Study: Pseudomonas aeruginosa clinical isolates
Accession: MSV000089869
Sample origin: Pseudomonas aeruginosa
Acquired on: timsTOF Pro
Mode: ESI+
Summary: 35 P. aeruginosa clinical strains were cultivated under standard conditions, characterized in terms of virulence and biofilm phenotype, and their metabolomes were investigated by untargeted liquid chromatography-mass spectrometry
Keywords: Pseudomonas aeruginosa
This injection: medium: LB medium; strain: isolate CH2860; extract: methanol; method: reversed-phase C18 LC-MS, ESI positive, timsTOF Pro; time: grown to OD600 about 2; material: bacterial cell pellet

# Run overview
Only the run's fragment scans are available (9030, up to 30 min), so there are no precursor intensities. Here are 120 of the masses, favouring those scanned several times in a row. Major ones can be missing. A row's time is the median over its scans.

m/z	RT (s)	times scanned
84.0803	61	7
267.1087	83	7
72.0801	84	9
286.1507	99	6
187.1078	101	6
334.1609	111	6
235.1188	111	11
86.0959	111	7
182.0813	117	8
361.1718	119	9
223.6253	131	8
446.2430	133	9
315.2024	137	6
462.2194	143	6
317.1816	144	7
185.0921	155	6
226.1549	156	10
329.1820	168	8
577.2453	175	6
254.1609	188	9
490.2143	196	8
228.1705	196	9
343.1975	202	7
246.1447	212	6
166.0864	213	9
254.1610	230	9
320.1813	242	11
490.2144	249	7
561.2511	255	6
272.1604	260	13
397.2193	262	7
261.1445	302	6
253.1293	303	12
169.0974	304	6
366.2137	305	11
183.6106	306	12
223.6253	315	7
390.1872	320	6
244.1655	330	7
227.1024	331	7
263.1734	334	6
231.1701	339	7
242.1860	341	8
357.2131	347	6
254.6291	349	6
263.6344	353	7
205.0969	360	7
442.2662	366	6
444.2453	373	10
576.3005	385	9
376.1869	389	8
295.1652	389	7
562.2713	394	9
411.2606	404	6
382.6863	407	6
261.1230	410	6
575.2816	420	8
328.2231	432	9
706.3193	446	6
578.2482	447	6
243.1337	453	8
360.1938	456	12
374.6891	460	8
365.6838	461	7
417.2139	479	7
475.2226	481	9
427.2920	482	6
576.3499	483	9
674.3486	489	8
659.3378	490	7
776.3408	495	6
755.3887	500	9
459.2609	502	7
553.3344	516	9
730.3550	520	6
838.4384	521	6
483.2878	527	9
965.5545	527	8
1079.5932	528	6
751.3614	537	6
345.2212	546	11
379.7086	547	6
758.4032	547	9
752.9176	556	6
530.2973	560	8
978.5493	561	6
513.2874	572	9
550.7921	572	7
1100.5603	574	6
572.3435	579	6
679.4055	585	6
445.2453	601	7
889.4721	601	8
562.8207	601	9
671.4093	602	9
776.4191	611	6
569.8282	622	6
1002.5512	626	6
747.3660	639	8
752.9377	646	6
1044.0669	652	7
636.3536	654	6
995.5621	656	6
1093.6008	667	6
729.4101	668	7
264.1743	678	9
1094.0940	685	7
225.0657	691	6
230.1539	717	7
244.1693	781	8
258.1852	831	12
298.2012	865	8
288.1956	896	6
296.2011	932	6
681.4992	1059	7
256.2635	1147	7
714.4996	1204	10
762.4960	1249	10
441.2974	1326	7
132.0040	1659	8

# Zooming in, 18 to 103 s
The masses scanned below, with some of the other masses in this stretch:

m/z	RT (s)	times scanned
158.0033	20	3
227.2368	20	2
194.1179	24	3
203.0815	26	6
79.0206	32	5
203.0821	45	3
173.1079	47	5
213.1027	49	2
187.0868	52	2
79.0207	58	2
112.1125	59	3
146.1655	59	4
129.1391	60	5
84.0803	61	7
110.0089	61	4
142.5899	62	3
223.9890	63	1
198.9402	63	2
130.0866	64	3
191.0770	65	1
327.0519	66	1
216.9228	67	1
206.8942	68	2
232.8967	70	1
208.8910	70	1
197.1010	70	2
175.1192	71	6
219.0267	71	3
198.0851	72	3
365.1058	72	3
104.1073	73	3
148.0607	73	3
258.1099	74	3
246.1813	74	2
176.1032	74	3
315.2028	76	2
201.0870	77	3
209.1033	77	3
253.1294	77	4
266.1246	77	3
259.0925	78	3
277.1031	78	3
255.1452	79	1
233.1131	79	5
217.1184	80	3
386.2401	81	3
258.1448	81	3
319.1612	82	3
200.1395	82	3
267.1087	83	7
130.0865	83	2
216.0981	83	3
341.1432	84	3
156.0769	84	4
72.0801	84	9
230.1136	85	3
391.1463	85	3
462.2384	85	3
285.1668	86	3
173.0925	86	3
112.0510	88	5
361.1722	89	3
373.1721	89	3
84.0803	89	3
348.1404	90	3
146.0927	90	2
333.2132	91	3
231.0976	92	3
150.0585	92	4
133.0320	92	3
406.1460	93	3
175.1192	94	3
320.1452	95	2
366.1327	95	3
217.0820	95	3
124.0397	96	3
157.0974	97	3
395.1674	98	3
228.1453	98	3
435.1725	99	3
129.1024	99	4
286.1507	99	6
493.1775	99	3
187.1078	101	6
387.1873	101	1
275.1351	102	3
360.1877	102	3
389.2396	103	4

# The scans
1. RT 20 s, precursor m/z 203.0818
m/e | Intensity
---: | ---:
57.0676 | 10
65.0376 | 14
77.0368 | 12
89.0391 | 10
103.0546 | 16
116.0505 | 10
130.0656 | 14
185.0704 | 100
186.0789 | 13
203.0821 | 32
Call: Mass differences fit H2O to 185.0704. Assigned product ions: 185.0704 C11H9N2O+, 130.0656 C9H8N+, 103.0546 C8H7+, 65.0376 C5H5+. Tentatively Vasicinone, O=c1c2ccccc2nc2n1CCC2O (C11H10N2O2, [M+H]+).
Possible structures for C11H10N2O2 [M+H]+ (probability):
Vasicinone, O=c1c2ccccc2nc2n1CCC2O: 58%
not listed: 42%

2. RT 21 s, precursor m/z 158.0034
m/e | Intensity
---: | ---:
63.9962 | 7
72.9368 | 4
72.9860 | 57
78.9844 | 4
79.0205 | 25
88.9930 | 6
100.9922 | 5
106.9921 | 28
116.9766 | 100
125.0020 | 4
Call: Reads as inorganic or metal-containing ion.

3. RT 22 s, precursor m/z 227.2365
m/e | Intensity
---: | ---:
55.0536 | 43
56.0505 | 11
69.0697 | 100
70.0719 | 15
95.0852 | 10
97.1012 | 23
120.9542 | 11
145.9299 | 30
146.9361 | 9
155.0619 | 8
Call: Fragment formulas: 97.1012 C7H13+, 95.0852 C7H11+, 69.0697 C5H9+, 55.0536 C4H7+. C15H31O+; most likely C15H30O as [M+H]+. No structure assigned.
Possible structures for C15H30O [M+H]+ (probability):
Cyclopentadecanol, OC1CCCCCCCCCCCCCC1: 4%
2-ethyl-8-hexyloxocane, CCCCCCC1CCCCCC(CC)O1: 3%
not listed: 93%

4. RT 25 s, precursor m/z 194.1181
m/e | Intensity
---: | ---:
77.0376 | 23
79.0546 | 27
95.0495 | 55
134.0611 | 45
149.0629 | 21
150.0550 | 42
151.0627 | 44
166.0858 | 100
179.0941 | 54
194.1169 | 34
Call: Fragment formulas: 166.0858 C9H12NO2+, 134.0611 C8H8NO+, 95.0495 C6H7O+. Tentatively Ethyl 4-(dimethylamino)benzoate, CCOC(=O)c1ccc(N(C)C)cc1 or a related isomer (C11H15NO2, [M+H]+).
Possible structures for C11H15NO2 [M+H]+ (probability):
Ethyl 4-(dimethylamino)benzoate, CCOC(=O)c1ccc(N(C)C)cc1: 43%
not listed: 57%

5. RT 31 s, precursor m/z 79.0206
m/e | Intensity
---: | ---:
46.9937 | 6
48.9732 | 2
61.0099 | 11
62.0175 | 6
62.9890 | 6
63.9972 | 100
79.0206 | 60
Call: Mass differences fit H2O to 61.0099. Fragment formulas: 62.9890 CH3OS+, 61.0099 C2H5S+. Likely Dimethyl sulfoxide, C[S+](C)[O-] (C2H6OS, [M+H]+).
Possible structures for C2H6OS [M+H]+ (probability):
Dimethyl sulfoxide, C[S+](C)[O-]: 78%
not listed: 22%

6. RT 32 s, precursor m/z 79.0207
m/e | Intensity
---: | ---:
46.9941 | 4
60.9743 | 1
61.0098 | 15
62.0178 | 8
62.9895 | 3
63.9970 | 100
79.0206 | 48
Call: Mass differences fit H2O to 61.0098. Likely Dimethyl sulfoxide, C[S+](C)[O-] (C2H6OS, [M+H]+).
Possible structures for C2H6OS [M+H]+ (probability):
Dimethyl sulfoxide, C[S+](C)[O-]: 78%
not listed: 22%

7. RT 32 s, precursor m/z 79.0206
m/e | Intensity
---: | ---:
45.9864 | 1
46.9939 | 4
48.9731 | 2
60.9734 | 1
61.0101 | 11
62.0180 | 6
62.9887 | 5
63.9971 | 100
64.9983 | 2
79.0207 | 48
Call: Mass differences fit H2O to 61.0101. Likely Dimethyl sulfoxide, C[S+](C)[O-] (C2H6OS, [M+H]+).
Possible structures for C2H6OS [M+H]+ (probability):
Dimethyl sulfoxide, C[S+](C)[O-]: 78%
not listed: 22%

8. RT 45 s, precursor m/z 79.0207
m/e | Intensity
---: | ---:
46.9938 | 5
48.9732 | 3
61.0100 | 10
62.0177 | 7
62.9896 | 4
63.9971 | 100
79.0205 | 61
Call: Mass differences fit H2O to 61.0100. Likely Dimethyl sulfoxide, C[S+](C)[O-] (C2H6OS, [M+H]+).
Possible structures for C2H6OS [M+H]+ (probability):
Dimethyl sulfoxide, C[S+](C)[O-]: 78%
not listed: 22%

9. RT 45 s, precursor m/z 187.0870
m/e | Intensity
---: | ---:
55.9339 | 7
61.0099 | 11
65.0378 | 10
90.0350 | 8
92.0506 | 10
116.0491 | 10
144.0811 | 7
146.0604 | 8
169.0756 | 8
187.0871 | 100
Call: Mass differences fit H2O to 169.0756, HNCO to 144.0811. The ion is C11H11N2O+. A better scan would help confirm this.

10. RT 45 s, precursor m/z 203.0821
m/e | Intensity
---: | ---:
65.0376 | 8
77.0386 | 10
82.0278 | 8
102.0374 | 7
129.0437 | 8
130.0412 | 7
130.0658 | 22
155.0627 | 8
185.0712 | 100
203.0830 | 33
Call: Mass differences fit H2O to 185.0712. Tentatively Vasicinone, O=c1c2ccccc2nc2n1CCC2O (C11H10N2O2, [M+H]+).
Possible structures for C11H10N2O2 [M+H]+ (probability):
Vasicinone, O=c1c2ccccc2nc2n1CCC2O: 58%
not listed: 42%

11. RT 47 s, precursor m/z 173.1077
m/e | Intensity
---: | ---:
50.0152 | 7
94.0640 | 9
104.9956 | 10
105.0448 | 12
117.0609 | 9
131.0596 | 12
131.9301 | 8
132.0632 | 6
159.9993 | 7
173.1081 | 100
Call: Mass differences fit C5H8 to 105.0448. Tentative composition C11H13N2+. A better scan would help confirm this.

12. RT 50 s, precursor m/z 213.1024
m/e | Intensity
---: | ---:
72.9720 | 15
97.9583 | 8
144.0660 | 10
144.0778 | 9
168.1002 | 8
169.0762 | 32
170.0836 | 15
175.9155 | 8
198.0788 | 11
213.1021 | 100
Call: C13H13N2O+; most likely C13H12N2O as [M+H]+. No structure assigned.

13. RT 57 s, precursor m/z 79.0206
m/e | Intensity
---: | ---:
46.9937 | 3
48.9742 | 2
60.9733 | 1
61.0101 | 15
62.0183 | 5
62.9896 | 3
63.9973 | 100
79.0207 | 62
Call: Mass differences fit H2O to 61.0101. Likely Dimethyl sulfoxide, C[S+](C)[O-] (C2H6OS, [M+H]+).
Possible structures for C2H6OS [M+H]+ (probability):
Dimethyl sulfoxide, C[S+](C)[O-]: 78%
not listed: 22%

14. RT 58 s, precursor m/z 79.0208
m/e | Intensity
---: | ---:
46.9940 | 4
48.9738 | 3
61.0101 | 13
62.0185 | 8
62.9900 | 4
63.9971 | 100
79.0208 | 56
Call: Mass differences fit H2O to 61.0101. Assigned ions: 61.0101 C2H5S+, 46.9940 CH3S+. Likely Dimethyl sulfoxide, C[S+](C)[O-] (C2H6OS, [M+H]+).
Possible structures for C2H6OS [M+H]+ (probability):
Dimethyl sulfoxide, C[S+](C)[O-]: 78%
not listed: 22%

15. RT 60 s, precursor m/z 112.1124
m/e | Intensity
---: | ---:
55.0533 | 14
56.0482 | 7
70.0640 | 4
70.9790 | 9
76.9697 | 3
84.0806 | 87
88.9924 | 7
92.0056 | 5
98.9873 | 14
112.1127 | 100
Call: Mass differences fit C2H4 to 84.0806. The ion is C7H14N+. A better scan would help confirm this.

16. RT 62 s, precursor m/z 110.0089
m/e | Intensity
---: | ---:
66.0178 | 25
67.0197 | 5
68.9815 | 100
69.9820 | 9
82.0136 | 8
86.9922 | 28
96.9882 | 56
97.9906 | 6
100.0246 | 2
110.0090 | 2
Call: Likely magnesium adduct ion: MgC3H4NO2+.

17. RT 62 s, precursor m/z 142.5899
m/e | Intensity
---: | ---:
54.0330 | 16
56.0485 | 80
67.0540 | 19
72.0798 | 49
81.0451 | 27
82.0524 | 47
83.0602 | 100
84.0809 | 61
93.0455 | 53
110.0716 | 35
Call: No formula scored well. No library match.

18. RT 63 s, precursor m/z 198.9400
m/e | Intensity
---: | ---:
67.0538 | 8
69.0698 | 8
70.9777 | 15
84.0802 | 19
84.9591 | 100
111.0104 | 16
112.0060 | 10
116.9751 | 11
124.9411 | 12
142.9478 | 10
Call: No formula scored well. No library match.

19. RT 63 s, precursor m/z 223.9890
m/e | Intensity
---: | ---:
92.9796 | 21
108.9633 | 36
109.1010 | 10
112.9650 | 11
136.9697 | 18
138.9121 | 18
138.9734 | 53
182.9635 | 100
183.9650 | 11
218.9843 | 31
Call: Reads as inorganic or metal-containing ion.

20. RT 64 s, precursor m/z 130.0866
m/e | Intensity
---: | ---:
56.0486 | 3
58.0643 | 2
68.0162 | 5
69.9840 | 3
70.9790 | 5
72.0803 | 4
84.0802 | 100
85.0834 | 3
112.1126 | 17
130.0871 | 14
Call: Mass differences fit CH2O2 to 84.0802. C6H12NO2+; most likely C6H11NO2 as [M+H]+. No structure assigned. Class: Carboxylic acids and derivatives. A better scan would help confirm this.
Possible structures for C6H11NO2 [M+H]+ (probability):
Pipecolic acid, O=C(O)C1CCCCN1: 25%
not listed: 75%

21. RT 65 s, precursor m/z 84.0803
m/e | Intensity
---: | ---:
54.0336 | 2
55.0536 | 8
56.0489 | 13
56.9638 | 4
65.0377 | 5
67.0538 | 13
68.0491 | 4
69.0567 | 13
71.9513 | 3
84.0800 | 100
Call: Mass differences fit NH3 to 67.0538, C2H4 to 56.0489. C5H10N+; most likely C5H9N as [M+H]+. No structure assigned. A better scan would help confirm this.
Possible structures for C5H9N [M+H]+ (probability):
Pentanenitrile, CCCCC#N: 19%
1-Piperideine, C1=NCCCC1: 9%
2,3-dimethylcycloprop-2-en-1-amine, CC1=C(C)C1N: 3%
not listed: 69%

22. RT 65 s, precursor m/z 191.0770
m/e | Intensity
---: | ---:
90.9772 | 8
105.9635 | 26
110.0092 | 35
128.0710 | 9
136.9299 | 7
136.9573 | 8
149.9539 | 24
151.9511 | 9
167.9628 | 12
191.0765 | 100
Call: No formula scored well. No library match.

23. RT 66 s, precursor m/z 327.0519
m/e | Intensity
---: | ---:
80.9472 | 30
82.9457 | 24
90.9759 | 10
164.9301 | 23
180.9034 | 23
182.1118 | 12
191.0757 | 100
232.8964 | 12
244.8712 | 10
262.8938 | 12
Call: Reads as inorganic or metal-containing ion. A better scan would help confirm this.

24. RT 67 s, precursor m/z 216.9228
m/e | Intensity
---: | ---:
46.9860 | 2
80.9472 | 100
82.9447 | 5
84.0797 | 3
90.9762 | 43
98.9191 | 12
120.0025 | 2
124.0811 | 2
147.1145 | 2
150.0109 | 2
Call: Likely salt cluster ion: C2O2ClF3Na3+.

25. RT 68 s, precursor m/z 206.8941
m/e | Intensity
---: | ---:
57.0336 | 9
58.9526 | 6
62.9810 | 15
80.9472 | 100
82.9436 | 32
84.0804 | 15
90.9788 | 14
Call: Reads as inorganic or metal-containing ion.

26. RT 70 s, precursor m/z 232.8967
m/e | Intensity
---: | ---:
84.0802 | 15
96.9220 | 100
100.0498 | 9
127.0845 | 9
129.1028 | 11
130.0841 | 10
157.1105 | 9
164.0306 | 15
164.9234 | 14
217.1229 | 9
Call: Reads as inorganic or metal-containing ion. A better scan would help confirm this.

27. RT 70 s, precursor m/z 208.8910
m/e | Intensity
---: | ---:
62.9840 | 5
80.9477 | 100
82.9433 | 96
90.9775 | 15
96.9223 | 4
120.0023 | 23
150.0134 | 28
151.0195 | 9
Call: Reads as inorganic or metal-containing ion.

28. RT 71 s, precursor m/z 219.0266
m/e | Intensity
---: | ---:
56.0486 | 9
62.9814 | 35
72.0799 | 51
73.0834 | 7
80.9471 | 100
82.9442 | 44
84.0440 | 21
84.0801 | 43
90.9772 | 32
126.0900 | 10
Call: Fragments with one fitting formula: 84.0440 C4H6NO+. Commonly read as 84.0440 (glutamate or glutamine fragment), though other structures fit. No formula scored well. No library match.

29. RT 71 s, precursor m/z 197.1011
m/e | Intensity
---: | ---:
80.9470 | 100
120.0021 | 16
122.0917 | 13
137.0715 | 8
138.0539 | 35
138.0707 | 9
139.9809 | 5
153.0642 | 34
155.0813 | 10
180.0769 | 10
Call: Fragments: 153.0642 C5H10N2NaO2+, 122.0917 C3H12N3O2+. C6H14N4NaO2+; most likely C6H14N4O2 as [M+Na]+. No structure assigned. Some main peaks are unassigned, so the spectrum may be mixed.

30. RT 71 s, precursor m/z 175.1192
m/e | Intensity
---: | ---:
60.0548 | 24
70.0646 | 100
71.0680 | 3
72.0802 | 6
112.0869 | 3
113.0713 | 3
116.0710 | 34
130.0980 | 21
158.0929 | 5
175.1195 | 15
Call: Appears at about the same time as scan 29, and the two masses fit one molecule, C6H14N4O2, as [M+Na]+ there and [M+H]+ here. Neutral losses: H3N (ammonia) to 158.0929. C6H14N4O2, seen as [M+H]+. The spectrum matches Arginine, C(CCC(N)C(=O)O)NC(=N)N (MSI level 2). A positional isomer or stereoisomer could give the same spectrum.

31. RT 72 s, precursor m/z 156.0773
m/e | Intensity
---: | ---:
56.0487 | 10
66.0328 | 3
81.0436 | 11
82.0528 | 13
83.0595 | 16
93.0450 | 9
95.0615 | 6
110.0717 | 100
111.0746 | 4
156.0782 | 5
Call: The precursor loses CH2O2 (formic acid (or H2O + CO)) to 110.0717. Marker ions: 110.0717 histidine immonium. [M+H]+, C6H9N3O2, NC(Cc1c[nH]cn1)C(=O)O, histidine [level 2]

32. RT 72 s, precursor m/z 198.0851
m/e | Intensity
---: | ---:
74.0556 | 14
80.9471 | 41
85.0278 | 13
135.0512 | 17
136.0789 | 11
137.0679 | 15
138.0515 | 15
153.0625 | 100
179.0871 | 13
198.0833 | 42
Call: The ion is C6H13N3NaO3+. A better scan would help confirm this.

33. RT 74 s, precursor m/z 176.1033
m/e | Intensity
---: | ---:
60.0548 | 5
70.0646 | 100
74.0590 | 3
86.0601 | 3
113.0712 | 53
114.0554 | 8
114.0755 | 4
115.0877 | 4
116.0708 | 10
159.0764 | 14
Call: Fragments: 159.0764 C6H11N2O3+, 116.0708 C5H10NO2+, 113.0712 C5H9N2O+, 70.0646 C4H8N+. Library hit: Citrulline; C6H13N3O3; [M+H]+; C(=O)(O)C(N)CCCNC(N)=O.

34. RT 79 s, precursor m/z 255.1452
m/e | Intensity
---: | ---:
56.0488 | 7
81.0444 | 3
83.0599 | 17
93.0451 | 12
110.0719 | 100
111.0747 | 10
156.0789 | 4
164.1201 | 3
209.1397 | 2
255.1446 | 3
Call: Peaks explained: 209.1397 C10H17N4O+, 110.0719 C5H8N3+, 93.0451 C5H5N2+, 83.0599 C4H7N2+. Level 3: C11H18N4O3 | [M+H]+ | histidyl-dl-valine or isomer | CC(C)C(NC(=O)C(N)Cc1cnc[nH]1)C(=O)O

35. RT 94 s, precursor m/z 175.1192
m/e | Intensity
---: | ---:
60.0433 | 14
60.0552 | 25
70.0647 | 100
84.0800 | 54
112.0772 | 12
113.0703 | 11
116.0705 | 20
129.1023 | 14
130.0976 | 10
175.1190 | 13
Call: Mass differences fit CH3NO to 130.0976. Peaks explained: 84.0800 C5H10N+, 70.0647 C4H8N+. Likely Arginine, NC(N)=NCCCC(N)C(=O)O (C6H14N4O2, [M+H]+).
Possible structures for C6H14N4O2 [M+H]+ (probability):
Arginine, NC(N)=NCCCC(N)C(=O)O: 78%
not listed: 22%

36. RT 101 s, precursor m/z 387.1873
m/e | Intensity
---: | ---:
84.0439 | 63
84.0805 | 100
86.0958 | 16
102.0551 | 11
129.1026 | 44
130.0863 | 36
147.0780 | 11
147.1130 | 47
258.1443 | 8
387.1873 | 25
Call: Fragments with one fitting formula: 147.1130 C6H15N2O2+, 130.0863 C6H12NO2+, 129.1026 C6H13N2O+, 84.0805 C5H10N+, 84.0439 C4H6NO+. Commonly read as 84.0805 (lysine or pipecolate immonium), 84.0439 (glutamate or glutamine fragment), though other structures fit. Ranked ion formulas (unconfirmed): C16H27N4O7+, score 0.41. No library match. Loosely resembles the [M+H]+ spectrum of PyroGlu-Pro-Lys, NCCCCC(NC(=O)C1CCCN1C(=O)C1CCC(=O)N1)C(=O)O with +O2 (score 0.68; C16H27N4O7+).

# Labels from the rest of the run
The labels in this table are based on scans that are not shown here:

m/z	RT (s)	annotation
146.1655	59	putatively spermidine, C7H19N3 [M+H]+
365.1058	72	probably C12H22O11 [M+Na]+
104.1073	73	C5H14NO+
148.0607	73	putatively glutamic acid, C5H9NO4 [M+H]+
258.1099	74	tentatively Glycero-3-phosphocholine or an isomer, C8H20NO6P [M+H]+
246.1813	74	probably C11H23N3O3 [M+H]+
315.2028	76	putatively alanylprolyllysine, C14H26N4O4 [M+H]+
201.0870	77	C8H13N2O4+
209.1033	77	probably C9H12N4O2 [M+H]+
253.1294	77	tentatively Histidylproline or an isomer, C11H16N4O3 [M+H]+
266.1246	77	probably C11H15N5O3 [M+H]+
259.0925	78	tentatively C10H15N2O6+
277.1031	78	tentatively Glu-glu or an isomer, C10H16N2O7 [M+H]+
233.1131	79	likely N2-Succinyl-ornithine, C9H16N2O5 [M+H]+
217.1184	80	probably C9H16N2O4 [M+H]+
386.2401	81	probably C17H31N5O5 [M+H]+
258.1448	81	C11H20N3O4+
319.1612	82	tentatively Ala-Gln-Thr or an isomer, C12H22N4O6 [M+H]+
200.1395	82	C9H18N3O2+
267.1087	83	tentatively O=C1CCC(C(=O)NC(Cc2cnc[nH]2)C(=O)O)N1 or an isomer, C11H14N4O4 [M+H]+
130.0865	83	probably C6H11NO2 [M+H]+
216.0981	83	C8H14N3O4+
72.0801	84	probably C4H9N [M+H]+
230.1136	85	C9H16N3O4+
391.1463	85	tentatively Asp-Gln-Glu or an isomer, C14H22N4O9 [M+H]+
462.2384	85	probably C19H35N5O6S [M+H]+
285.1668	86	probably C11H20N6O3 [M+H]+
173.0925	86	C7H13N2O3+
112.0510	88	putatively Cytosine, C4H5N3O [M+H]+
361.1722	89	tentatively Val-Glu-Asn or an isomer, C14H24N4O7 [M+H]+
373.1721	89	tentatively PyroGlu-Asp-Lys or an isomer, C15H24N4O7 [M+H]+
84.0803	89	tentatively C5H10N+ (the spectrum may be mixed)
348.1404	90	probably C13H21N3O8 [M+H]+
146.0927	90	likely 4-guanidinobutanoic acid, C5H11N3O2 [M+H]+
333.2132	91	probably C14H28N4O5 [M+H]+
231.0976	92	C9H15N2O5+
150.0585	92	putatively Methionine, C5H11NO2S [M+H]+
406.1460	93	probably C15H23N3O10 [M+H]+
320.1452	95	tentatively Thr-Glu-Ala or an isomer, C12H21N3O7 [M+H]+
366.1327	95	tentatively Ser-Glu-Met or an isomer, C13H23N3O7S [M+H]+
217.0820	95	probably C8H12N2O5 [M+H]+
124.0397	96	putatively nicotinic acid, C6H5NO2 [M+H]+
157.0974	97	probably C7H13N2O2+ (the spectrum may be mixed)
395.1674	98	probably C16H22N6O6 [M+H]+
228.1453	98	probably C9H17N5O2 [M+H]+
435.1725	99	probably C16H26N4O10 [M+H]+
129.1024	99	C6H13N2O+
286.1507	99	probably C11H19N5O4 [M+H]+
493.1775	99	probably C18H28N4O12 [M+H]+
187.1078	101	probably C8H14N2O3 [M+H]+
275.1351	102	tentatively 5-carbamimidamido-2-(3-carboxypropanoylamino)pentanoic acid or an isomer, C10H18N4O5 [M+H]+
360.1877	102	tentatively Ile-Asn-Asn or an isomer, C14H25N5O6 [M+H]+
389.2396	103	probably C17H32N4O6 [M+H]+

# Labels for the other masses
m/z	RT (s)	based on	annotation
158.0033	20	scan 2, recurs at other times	probably an inorganic or metal-containing ion (perhaps background, or a peak's tail)
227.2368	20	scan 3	probably C15H30O [M+H]+
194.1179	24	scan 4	tentatively Ethyl 4-(dimethylamino)benzoate or an isomer, C11H15NO2 [M+H]+
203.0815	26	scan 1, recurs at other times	tentatively Vasicinone, C11H10N2O2 [M+H]+ (perhaps background, or a peak's tail)
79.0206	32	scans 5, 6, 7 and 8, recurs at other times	likely Dimethyl sulfoxide, C2H6OS [M+H]+, usually a lab contaminant (perhaps background, or a peak's tail)
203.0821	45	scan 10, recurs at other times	tentatively Vasicinone, C11H10N2O2 [M+H]+ (perhaps background, or a peak's tail)
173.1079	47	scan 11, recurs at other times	tentatively C11H13N2+ (perhaps background, or a peak's tail)
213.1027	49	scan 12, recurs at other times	probably C13H12N2O [M+H]+ (perhaps background, or a peak's tail)
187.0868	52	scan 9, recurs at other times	probably C11H11N2O+ (perhaps background, or a peak's tail)
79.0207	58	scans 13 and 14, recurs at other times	likely Dimethyl sulfoxide, C2H6OS [M+H]+, usually a lab contaminant (perhaps background, or a peak's tail)
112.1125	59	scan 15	probably C7H14N+
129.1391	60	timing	probably [M+H-NH3]+ of the molecule that gives 146.1655 (putatively spermidine)
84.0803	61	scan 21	probably C5H9N [M+H]+
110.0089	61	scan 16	probably a magnesium adduct ion
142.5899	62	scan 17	unassigned
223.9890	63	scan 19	probably an inorganic or metal-containing ion
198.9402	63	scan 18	unassigned
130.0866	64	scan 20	probably C6H11NO2 [M+H]+
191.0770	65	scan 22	unassigned
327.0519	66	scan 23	probably an inorganic or metal-containing ion
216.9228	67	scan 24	probably a salt cluster ion
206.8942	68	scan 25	probably an inorganic or metal-containing ion
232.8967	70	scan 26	probably an inorganic or metal-containing ion
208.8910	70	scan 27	probably an inorganic or metal-containing ion
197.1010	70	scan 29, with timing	probably [M+Na]+ of the molecule that gives 175.1192 (putatively Arginine)
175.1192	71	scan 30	putatively Arginine, C6H14N4O2 [M+H]+
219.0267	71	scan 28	unassigned
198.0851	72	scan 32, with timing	probably [M+Na]+ of the molecule that gives 176.1032 (putatively Citrulline)
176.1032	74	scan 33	putatively Citrulline, C6H13N3O3 [M+H]+
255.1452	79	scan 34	tentatively histidyl-dl-valine or an isomer, C11H18N4O3 [M+H]+
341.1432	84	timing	probably [M+Na]+ of the molecule that gives 319.1612 (tentatively Ala-Gln-Thr or an isomer)
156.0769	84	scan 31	putatively histidine, C6H9N3O2 [M+H]+
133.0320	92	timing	probably [M+H-NH3]+ of the molecule that gives 150.0585 (putatively Methionine)
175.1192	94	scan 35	likely Arginine, C6H14N4O2 [M+H]+
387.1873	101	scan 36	unassigned

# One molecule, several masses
- At 59 s, 2 masses probably come from one molecule, putatively spermidine (C7H19N3): 146.1655 [M+H]+ and 129.1391 [M+H-NH3]+.
- At 71 s, 2 masses probably come from one molecule, putatively Arginine (C6H14N4O2): 175.1192 [M+H]+ and 197.1010 [M+Na]+.
- At 74 s, 2 masses probably come from one molecule, putatively Citrulline (C6H13N3O3): 176.1032 [M+H]+ and 198.0851 [M+Na]+.
- At 82 s, 2 masses probably come from one molecule, tentatively Ala-Gln-Thr or an isomer (C12H22N4O6): 319.1612 [M+H]+ and 341.1432 [M+Na]+.
- At 92 s, 2 masses probably come from one molecule, putatively Methionine (C5H11NO2S): 150.0585 [M+H]+ and 133.0320 [M+H-NH3]+.